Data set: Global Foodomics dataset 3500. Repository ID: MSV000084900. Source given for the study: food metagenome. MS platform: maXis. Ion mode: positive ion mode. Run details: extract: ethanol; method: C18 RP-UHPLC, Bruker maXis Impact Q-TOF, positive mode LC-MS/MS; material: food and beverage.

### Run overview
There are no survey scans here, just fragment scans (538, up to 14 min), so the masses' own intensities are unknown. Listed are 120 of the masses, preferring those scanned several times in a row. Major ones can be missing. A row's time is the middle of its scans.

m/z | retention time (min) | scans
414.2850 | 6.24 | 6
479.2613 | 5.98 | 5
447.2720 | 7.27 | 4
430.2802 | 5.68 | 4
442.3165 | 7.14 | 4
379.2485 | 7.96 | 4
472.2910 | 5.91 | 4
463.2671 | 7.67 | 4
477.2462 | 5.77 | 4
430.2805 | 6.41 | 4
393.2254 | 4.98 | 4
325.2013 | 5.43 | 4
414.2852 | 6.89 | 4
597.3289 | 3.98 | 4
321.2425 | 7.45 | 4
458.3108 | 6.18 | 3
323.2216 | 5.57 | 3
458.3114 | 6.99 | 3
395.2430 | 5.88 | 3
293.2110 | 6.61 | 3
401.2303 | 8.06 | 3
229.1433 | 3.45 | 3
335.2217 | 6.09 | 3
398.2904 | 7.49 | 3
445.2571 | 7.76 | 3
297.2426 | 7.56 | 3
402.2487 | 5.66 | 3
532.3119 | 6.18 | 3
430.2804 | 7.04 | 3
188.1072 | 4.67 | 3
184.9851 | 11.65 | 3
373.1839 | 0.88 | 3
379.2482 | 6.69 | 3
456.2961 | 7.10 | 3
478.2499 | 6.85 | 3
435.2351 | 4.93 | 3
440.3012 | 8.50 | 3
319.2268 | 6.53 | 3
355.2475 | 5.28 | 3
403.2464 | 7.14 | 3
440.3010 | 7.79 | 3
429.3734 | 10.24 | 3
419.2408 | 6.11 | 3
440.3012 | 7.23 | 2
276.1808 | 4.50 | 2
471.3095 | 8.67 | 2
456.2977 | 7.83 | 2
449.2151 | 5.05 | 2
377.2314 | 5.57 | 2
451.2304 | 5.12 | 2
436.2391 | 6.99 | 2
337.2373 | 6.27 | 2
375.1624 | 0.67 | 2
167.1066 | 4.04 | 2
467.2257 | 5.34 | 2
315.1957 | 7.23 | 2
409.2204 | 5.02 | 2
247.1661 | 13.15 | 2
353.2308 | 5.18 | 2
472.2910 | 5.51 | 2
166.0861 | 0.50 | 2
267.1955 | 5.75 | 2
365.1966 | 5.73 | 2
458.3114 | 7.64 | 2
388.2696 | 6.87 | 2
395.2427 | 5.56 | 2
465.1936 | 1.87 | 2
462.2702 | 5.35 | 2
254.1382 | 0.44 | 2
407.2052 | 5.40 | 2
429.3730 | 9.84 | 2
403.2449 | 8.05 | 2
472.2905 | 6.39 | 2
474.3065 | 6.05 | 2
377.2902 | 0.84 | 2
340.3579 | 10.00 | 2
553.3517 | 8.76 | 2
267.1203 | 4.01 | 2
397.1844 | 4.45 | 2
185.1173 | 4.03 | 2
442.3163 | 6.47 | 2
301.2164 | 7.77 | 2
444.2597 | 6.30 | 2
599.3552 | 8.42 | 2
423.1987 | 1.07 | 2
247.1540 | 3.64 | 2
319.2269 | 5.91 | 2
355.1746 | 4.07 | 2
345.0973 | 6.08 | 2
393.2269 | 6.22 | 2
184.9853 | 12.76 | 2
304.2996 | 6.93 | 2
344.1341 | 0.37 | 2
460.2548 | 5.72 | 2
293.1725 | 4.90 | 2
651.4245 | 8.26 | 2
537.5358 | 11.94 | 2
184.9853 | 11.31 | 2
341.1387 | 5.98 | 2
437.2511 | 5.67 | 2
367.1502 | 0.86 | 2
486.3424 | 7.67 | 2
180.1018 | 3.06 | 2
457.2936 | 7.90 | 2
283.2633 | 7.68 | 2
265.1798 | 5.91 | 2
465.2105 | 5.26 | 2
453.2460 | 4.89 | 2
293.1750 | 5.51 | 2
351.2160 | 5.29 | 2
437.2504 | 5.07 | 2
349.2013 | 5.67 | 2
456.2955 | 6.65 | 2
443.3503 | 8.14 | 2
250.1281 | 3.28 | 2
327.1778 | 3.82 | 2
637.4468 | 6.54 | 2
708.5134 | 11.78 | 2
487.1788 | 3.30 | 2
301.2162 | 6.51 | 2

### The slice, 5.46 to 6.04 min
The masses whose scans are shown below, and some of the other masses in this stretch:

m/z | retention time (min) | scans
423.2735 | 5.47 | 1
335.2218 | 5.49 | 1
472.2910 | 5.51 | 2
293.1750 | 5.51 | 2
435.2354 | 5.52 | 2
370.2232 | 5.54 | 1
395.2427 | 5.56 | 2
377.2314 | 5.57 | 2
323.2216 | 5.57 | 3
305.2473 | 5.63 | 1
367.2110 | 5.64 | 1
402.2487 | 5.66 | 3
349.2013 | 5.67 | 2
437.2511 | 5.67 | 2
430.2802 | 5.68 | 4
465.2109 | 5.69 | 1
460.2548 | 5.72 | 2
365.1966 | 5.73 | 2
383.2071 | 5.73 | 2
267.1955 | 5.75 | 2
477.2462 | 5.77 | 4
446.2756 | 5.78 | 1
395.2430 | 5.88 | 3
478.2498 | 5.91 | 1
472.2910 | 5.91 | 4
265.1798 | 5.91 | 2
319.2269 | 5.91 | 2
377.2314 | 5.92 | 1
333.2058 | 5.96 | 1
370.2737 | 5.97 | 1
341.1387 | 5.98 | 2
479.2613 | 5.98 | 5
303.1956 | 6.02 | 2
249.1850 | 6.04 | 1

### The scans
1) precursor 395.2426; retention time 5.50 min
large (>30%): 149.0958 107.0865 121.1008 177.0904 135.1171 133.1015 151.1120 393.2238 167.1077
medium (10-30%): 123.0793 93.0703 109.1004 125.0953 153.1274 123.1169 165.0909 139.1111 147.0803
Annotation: Likely formula C22H34O6 ([M+H]+, ion C22H35O6+).
Peak formulas, by exact mass:
  93.0703 C7H9+
  109.1004 C8H13+
  125.0953 C8H13O+
  139.1111 C9H15O+
  147.0803 C10H11O+
  165.0909 C10H13O2+
  177.0904 C11H13O2+

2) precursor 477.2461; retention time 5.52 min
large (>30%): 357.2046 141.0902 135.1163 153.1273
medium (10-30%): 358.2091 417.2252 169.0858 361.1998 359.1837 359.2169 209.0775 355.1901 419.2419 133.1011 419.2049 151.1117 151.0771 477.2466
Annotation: Likely formula C24H38O8 ([M+Na]+, ion C24H38NaO8+).
Peak formulas, by exact mass:
  141.0902 C8H13O2+
  169.0858 C9H13O3+
  209.0775 C9H14NaO4+
  355.1901 C22H27O4+
  359.2169 C20H32NaO4+
  417.2252 C22H34NaO6+ (loss of C2H4O2)
  477.2466 C24H38NaO8+ precursor

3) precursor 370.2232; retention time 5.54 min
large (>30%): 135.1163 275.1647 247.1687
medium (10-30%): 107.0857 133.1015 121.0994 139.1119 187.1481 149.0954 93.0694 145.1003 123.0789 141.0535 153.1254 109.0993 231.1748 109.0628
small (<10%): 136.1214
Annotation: Ranked ion formulas (unconfirmed): C19H32NO6+, score 0.66. Assuming C19H32NO6+: assigned product ions: 275.1647 C17H23O3+, 247.1687 C16H23O2+, 231.1748 C16H23O+, 187.1481 C14H19+, 145.1003 C11H13+, 141.0535 C7H9O3+, 139.1119 C9H15O+, 107.0857 C8H11+, 93.0694 C7H9+.

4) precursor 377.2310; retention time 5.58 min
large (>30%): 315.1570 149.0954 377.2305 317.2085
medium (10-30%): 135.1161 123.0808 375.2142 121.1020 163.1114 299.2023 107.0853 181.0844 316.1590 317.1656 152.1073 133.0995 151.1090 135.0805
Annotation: Likely formula C20H34O5 ([M+Na]+, ion C20H34NaO5+). This scan alone may not settle the call.
Ranked candidates for C20H34O5 [M+Na]+:
  dinoprost, CCCCCC(O)C=CC1C(O)CC(O)C1CC=CCCCC(=O)O 0.14
  CC1C2CCC3C(O)C2(CC(O)C2(O)C1CC(O)C2(C)C)CC3(C)O 0.09
  C=C1CC2OC(C3C(C(C)C)CC(O)C(C)(O)C23)C(C)(O)CCC1O 0.04
  something else 0.73
Peak formulas, by exact mass:
  107.0853 C8H11+
  135.0805 C9H11O+
  163.1114 C11H15O+
  317.2085 C18H30NaO3+ (loss of C2H4O2)
  377.2305 C20H34NaO5+ precursor

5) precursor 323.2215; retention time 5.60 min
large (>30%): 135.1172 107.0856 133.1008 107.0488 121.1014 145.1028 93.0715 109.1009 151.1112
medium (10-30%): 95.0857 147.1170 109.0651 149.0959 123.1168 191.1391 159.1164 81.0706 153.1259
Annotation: Likely formula C19H30O4 ([M+H]+, ion C19H31O4+).
Peak formulas, by exact mass:
  81.0706 C6H9+
  95.0857 C7H11+
  107.0488 C7H7O+
  107.0856 C8H11+
  109.0651 C7H9O+
  109.1009 C8H13+
  147.1170 C11H15+
  159.1164 C12H15+

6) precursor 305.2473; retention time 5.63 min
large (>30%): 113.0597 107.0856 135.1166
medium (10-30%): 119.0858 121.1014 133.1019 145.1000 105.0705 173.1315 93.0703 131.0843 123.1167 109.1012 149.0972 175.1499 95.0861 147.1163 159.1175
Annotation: Ion formula C20H33O2+; adduct and structure open.
Peak formulas, by exact mass:
  93.0703 C7H9+
  95.0861 C7H11+
  105.0705 C8H9+
  107.0856 C8H11+
  109.1012 C8H13+
  113.0597 C6H9O2+
  119.0858 C9H11+
  145.1000 C11H13+
  147.1163 C11H15+
  159.1175 C12H15+
  173.1315 C13H17+

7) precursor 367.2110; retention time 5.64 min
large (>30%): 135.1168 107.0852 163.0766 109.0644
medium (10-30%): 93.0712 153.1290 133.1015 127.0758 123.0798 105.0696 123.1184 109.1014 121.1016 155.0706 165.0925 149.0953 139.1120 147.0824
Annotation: Likely formula C20H30O6 ([M+H]+, ion C20H31O6+).
Peak formulas, by exact mass:
  105.0696 C8H9+
  107.0852 C8H11+
  109.0644 C7H9O+
  109.1014 C8H13+
  127.0758 C7H11O2+
  139.1120 C9H15O+
  155.0706 C8H11O3+

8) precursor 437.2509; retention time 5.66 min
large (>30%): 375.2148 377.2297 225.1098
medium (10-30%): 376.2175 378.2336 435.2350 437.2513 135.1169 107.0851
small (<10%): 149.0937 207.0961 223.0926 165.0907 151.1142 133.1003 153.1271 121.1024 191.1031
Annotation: Likely formula C22H38O7 ([M+Na]+, ion C22H38NaO7+).
Peak formulas, by exact mass:
  107.0851 C8H11+
  165.0907 C10H13O2+
  191.1031 C10H16NaO2+
  223.0926 C10H16NaO4+
  225.1098 C10H18NaO4+
  377.2297 C20H34NaO5+ (loss of C2H4O2)
  437.2513 C22H38NaO7+ precursor

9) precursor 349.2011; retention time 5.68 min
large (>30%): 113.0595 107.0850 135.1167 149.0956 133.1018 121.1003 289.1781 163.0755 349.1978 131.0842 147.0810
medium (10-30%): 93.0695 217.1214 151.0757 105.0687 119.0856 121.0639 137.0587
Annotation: Likely formula C20H28O5 ([M+H]+, ion C20H29O5+).
Peak formulas, by exact mass:
  93.0695 C7H9+
  107.0850 C8H11+
  113.0595 C6H9O2+
  119.0856 C9H11+
  121.0639 C8H9O+
  137.0587 C8H9O2+
  147.0810 C10H11O+
  151.0757 C9H11O2+
  163.0755 C10H11O2+
  217.1214 C14H17O2+
  289.1781 C18H25O3+ (loss of C2H4O2)
  349.1978 C20H29O5+ precursor

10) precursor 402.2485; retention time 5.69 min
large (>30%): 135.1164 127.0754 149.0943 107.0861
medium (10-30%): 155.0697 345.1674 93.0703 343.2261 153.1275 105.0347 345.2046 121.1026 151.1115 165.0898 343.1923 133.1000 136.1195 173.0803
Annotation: Likely formula C20H32O7 ([M+NH4]+, ion C20H36NO7+).
Peak formulas, by exact mass:
  93.0703 C7H9+
  107.0861 C8H11+
  127.0754 C7H11O2+
  155.0697 C8H11O3+
  165.0898 C10H13O2+
  173.0803 C8H13O4+

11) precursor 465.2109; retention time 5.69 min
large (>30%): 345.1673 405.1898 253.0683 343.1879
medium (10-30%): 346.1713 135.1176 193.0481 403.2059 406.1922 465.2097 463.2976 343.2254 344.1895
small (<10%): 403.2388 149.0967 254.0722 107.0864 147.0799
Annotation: Likely formula C22H34O9 ([M+Na]+, ion C22H34NaO9+). This ion alone may not settle the call.
Peak formulas, by exact mass:
  147.0799 C10H11O+
  193.0481 C10H9O4+
  253.0683 C10H14NaO6+
  343.2254 C20H32NaO3+

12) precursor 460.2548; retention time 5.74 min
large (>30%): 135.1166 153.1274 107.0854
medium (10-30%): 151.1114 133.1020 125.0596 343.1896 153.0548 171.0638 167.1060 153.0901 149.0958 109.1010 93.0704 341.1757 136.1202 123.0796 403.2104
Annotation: Elutes with scan 11, and together they fit one molecule, C22H34O9, as [M+Na]+ there and [M+NH4]+ here. That would make the ion C22H38NO9+.
Peak formulas, by exact mass:
  93.0704 C7H9+
  107.0854 C8H11+
  109.1010 C8H13+
  125.0596 C7H9O2+
  153.0548 C8H9O3+
  153.0901 C9H13O2+
  167.1060 C10H15O2+
  341.1757 C21H25O4+
  343.1896 C21H27O4+

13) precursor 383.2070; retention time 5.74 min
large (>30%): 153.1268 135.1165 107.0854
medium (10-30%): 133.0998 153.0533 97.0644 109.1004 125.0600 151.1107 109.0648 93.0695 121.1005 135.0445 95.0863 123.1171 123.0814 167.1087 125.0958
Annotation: Ion formula probably C20H31O7+. This ion alone may not settle the call.
Peak formulas, by exact mass:
  93.0695 C7H9+
  95.0863 C7H11+
  97.0644 C6H9O+
  107.0854 C8H11+
  109.0648 C7H9O+
  109.1004 C8H13+
  125.0600 C7H9O2+
  125.0958 C8H13O+
  135.0445 C8H7O2+

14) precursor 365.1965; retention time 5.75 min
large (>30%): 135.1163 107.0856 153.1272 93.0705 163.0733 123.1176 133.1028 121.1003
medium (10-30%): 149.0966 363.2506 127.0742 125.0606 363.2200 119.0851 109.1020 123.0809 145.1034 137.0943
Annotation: Likely formula C20H28O6 ([M+H]+, ion C20H29O6+).
Peak formulas, by exact mass:
  93.0705 C7H9+
  107.0856 C8H11+
  109.1020 C8H13+
  119.0851 C9H11+

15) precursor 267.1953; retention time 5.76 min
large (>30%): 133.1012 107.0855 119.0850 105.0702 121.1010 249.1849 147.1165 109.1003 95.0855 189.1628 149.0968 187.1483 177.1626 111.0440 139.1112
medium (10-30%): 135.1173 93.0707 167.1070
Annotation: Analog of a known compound (CC1=C(CO)C2(C)CCCC(C)(C)C2C(=O)C1); mass difference +30.0106, +CH2O. Likely C16H26O3, observed as [M+H]+. The scaffold is a hypothesis.
Peak formulas, by exact mass:
  93.0707 C7H9+
  95.0855 C7H11+
  105.0702 C8H9+
  107.0855 C8H11+
  109.1003 C8H13+
  119.0850 C9H11+
  139.1112 C9H15O+
  147.1165 C11H15+
  167.1070 C10H15O2+
  177.1626 C13H21+ (loss of C3H6O3)
  189.1628 C14H21+ (loss of C2H6O3)
  249.1849 C16H25O2+ (loss of H2O)

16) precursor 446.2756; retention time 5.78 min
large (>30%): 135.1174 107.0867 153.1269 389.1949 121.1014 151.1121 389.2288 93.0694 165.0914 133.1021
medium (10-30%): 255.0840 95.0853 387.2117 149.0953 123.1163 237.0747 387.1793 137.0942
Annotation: Ion formula C22H40NO8+; adduct and structure open.
Peak formulas, by exact mass:
  93.0694 C7H9+
  95.0853 C7H11+
  165.0914 C10H13O2+
  237.0747 C12H13O5+

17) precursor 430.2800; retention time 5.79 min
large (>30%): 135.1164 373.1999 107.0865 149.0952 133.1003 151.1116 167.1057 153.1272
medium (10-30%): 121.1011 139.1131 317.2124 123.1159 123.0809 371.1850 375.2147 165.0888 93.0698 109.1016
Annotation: Likely formula C22H36O7 ([M+NH4]+, ion C22H40NO7+).
Peak formulas, by exact mass:
  93.0698 C7H9+
  109.1016 C8H13+
  167.1057 C10H15O2+
  317.2124 C20H29O3+

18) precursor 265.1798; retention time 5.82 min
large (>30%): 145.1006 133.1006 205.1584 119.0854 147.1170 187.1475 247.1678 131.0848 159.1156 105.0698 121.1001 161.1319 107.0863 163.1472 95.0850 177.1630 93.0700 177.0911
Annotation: Ion formula C16H25O3+; adduct and structure open.
Peak formulas, by exact mass:
  93.0700 C7H9+
  95.0850 C7H11+
  105.0698 C8H9+
  107.0863 C8H11+
  119.0854 C9H11+
  131.0848 C10H11+
  145.1006 C11H13+
  147.1170 C11H15+
  159.1156 C12H15+
  161.1319 C12H17+
  163.1472 C12H19+
  177.0911 C11H13O2+ (loss of C5H12O)
  177.1630 C13H21+ (loss of C3H4O3)
  187.1475 C14H19+ (loss of C2H6O3)
  205.1584 C14H21O+ (loss of C2H4O2)
  247.1678 C16H23O2+ (loss of H2O)

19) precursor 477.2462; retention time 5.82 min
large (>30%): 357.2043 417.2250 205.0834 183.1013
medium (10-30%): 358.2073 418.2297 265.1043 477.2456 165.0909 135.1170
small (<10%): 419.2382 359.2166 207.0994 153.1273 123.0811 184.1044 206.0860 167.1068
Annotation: Likely formula C24H38O8 ([M+Na]+, ion C24H38NaO8+).
Peak formulas, by exact mass:
  165.0909 C10H13O2+
  167.1068 C10H15O2+
  183.1013 C10H15O3+
  205.0834 C10H14NaO3+
  207.0994 C10H16NaO3+
  265.1043 C12H18NaO5+
  359.2166 C20H32NaO4+
  417.2250 C22H34NaO6+ (loss of C2H4O2)
  419.2382 C22H36NaO6+ (loss of C2H2O2)
  477.2456 C24H38NaO8+ precursor

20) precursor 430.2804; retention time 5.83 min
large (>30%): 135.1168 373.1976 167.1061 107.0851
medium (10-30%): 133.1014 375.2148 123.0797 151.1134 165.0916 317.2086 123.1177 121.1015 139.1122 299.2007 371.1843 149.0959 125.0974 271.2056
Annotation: Likely formula C22H36O7 ([M+NH4]+, ion C22H40NO7+).
Peak formulas, by exact mass:
  107.0851 C8H11+
  139.1122 C9H15O+
  165.0916 C10H13O2+
  167.1061 C10H15O2+
  271.2056 C19H27O+
  299.2007 C20H27O2+

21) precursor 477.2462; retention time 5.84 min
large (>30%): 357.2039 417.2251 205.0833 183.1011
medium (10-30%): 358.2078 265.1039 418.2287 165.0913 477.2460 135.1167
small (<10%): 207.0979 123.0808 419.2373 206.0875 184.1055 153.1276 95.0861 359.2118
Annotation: Likely formula C24H38O8 ([M+Na]+, ion C24H38NaO8+).
Peak formulas, by exact mass:
  95.0861 C7H11+
  165.0913 C10H13O2+
  183.1011 C10H15O3+
  205.0833 C10H14NaO3+
  207.0979 C10H16NaO3+
  265.1039 C12H18NaO5+
  417.2251 C22H34NaO6+ (loss of C2H4O2)
  419.2373 C22H36NaO6+ (loss of C2H2O2)
  477.2460 C24H38NaO8+ precursor

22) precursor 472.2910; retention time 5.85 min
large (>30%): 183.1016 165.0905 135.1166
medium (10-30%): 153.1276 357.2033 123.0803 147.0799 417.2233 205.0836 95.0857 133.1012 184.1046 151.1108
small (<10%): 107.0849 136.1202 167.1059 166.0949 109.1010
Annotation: Likely formula C24H38O8 ([M+NH4]+, ion C24H42NO8+).
Peak formulas, by exact mass:
  95.0857 C7H11+
  107.0849 C8H11+
  109.1010 C8H13+
  147.0799 C10H11O+
  165.0905 C10H13O2+
  167.1059 C10H15O2+
  183.1016 C10H15O3+

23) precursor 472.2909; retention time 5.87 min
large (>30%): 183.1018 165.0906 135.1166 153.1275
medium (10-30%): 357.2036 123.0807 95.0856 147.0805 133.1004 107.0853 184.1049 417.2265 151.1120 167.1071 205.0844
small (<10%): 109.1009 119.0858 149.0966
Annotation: Likely formula C24H38O8 ([M+NH4]+, ion C24H42NO8+). Class: Prenol lipids.
Peak formulas, by exact mass:
  95.0856 C7H11+
  107.0853 C8H11+
  109.1009 C8H13+
  119.0858 C9H11+
  147.0805 C10H11O+
  165.0906 C10H13O2+
  167.1071 C10H15O2+
  183.1018 C10H15O3+
  205.0844 C12H13O3+
  357.2036 C22H29O4+

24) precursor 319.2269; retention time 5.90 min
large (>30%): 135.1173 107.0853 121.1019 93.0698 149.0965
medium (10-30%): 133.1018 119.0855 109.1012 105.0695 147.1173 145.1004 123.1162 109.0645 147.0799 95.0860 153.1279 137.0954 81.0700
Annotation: Ion formula C20H31O3+; adduct and structure open.
Peak formulas, by exact mass:
  81.0700 C6H9+
  93.0698 C7H9+
  95.0860 C7H11+
  105.0695 C8H9+
  107.0853 C8H11+
  109.0645 C7H9O+
  109.1012 C8H13+
  119.0855 C9H11+
  137.0954 C9H13O+
  145.1004 C11H13+
  147.0799 C10H11O+
  147.1173 C11H15+

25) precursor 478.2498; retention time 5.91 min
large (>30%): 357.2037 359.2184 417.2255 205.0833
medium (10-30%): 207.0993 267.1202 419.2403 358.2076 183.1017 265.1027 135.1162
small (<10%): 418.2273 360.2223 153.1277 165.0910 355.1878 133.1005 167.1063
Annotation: Unknown.

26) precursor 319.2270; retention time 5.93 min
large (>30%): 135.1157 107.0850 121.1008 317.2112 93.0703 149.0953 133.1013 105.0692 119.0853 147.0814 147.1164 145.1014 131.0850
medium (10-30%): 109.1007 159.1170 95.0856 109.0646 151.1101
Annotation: Ion formula C20H31O3+; adduct and structure open.
Peak formulas, by exact mass:
  93.0703 C7H9+
  95.0856 C7H11+
  105.0692 C8H9+
  107.0850 C8H11+
  109.0646 C7H9O+
  109.1007 C8H13+
  119.0853 C9H11+
  131.0850 C10H11+
  145.1014 C11H13+
  147.1164 C11H15+
  159.1170 C12H15+

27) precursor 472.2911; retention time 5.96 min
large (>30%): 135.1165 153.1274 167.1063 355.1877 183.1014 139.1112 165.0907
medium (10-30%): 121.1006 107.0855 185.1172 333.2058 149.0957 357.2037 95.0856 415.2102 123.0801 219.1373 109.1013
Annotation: Likely formula C24H38O8 ([M+NH4]+, ion C24H42NO8+).
Peak formulas, by exact mass:
  95.0856 C7H11+
  107.0855 C8H11+
  109.1013 C8H13+
  139.1112 C9H15O+
  165.0907 C10H13O2+
  167.1063 C10H15O2+
  183.1014 C10H15O3+
  185.1172 C10H17O3+
  219.1373 C14H19O2+
  355.1877 C22H27O4+
  357.2037 C22H29O4+

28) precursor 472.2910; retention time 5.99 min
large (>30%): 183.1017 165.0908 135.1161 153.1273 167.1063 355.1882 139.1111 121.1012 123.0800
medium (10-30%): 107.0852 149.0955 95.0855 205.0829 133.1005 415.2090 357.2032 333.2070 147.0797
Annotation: Likely formula C24H38O8 ([M+NH4]+, ion C24H42NO8+).
Peak formulas, by exact mass:
  95.0855 C7H11+
  107.0852 C8H11+
  139.1111 C9H15O+
  147.0797 C10H11O+
  165.0908 C10H13O2+
  167.1063 C10H15O2+
  183.1017 C10H15O3+
  355.1882 C22H27O4+

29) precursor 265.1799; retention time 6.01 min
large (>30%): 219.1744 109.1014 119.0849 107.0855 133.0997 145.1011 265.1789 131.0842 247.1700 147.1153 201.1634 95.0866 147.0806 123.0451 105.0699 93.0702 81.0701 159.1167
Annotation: Ion formula C16H25O3+; adduct and structure open.
Peak formulas, by exact mass:
  81.0701 C6H9+
  93.0702 C7H9+
  105.0699 C8H9+
  107.0855 C8H11+
  109.1014 C8H13+
  119.0849 C9H11+
  145.1011 C11H13+
  147.0806 C10H11O+
  159.1167 C12H15+
  201.1634 C15H21+ (loss of CH2O2 + H2O)
  219.1744 C15H23O+ (loss of CH2O2)
  247.1700 C16H23O2+ (loss of H2O)
  265.1789 C16H25O3+ precursor

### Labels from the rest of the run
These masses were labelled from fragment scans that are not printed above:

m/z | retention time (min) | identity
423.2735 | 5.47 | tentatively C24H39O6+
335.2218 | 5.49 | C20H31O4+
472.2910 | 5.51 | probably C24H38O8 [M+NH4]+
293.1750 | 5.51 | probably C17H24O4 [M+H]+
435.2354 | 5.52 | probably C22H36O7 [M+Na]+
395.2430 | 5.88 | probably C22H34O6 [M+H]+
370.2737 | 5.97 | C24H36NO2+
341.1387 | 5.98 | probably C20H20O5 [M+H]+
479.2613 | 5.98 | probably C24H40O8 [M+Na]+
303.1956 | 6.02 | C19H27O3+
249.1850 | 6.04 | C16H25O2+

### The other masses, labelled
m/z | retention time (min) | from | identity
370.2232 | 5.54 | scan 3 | unlabelled
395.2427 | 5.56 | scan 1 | probably C22H34O6 [M+H]+
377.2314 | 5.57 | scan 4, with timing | probably C20H34O5 [M+Na]+, though it may just be [M+H-2H2O]+ of the molecule that gives 435.2354 (C22H36O7)
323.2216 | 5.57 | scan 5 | probably C19H30O4 [M+H]+
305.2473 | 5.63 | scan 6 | C20H33O2+
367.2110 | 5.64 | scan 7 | probably C20H30O6 [M+H]+
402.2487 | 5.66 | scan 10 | probably C20H32O7 [M+NH4]+
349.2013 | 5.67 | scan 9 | probably C20H28O5 [M+H]+
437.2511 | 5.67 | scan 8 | probably C22H38O7 [M+Na]+
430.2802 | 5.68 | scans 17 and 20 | probably C22H36O7 [M+NH4]+
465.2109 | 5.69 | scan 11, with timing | probably [M+Na]+ of the molecule that gives 460.2548 (C22H34O9)
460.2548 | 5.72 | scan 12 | probably C22H34O9 [M+NH4]+
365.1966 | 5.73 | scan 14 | probably C20H28O6 [M+H]+
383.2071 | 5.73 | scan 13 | tentatively C20H31O7+
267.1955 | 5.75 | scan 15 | probably C16H26O3 [M+H]+
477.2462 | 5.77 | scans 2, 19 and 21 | probably C24H38O8 [M+Na]+
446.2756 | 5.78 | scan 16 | C22H40NO8+
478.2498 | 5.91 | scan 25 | unlabelled
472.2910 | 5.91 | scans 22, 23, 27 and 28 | probably C24H38O8 [M+NH4]+
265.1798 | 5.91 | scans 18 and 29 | C16H25O3+
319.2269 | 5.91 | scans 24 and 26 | C20H31O3+
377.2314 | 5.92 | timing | probably [M+H-H2O]+ of the molecule that gives 395.2430 (C22H34O6)
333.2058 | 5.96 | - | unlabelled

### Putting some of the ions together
- At 5.72 min, 2 masses probably come from one molecule, C22H34O9: 460.2548 [M+NH4]+ and 465.2109 [M+Na]+.
- At 5.88 min, 2 masses probably come from one molecule, C22H34O6: 395.2430 [M+H]+ and 377.2314 [M+H-H2O]+.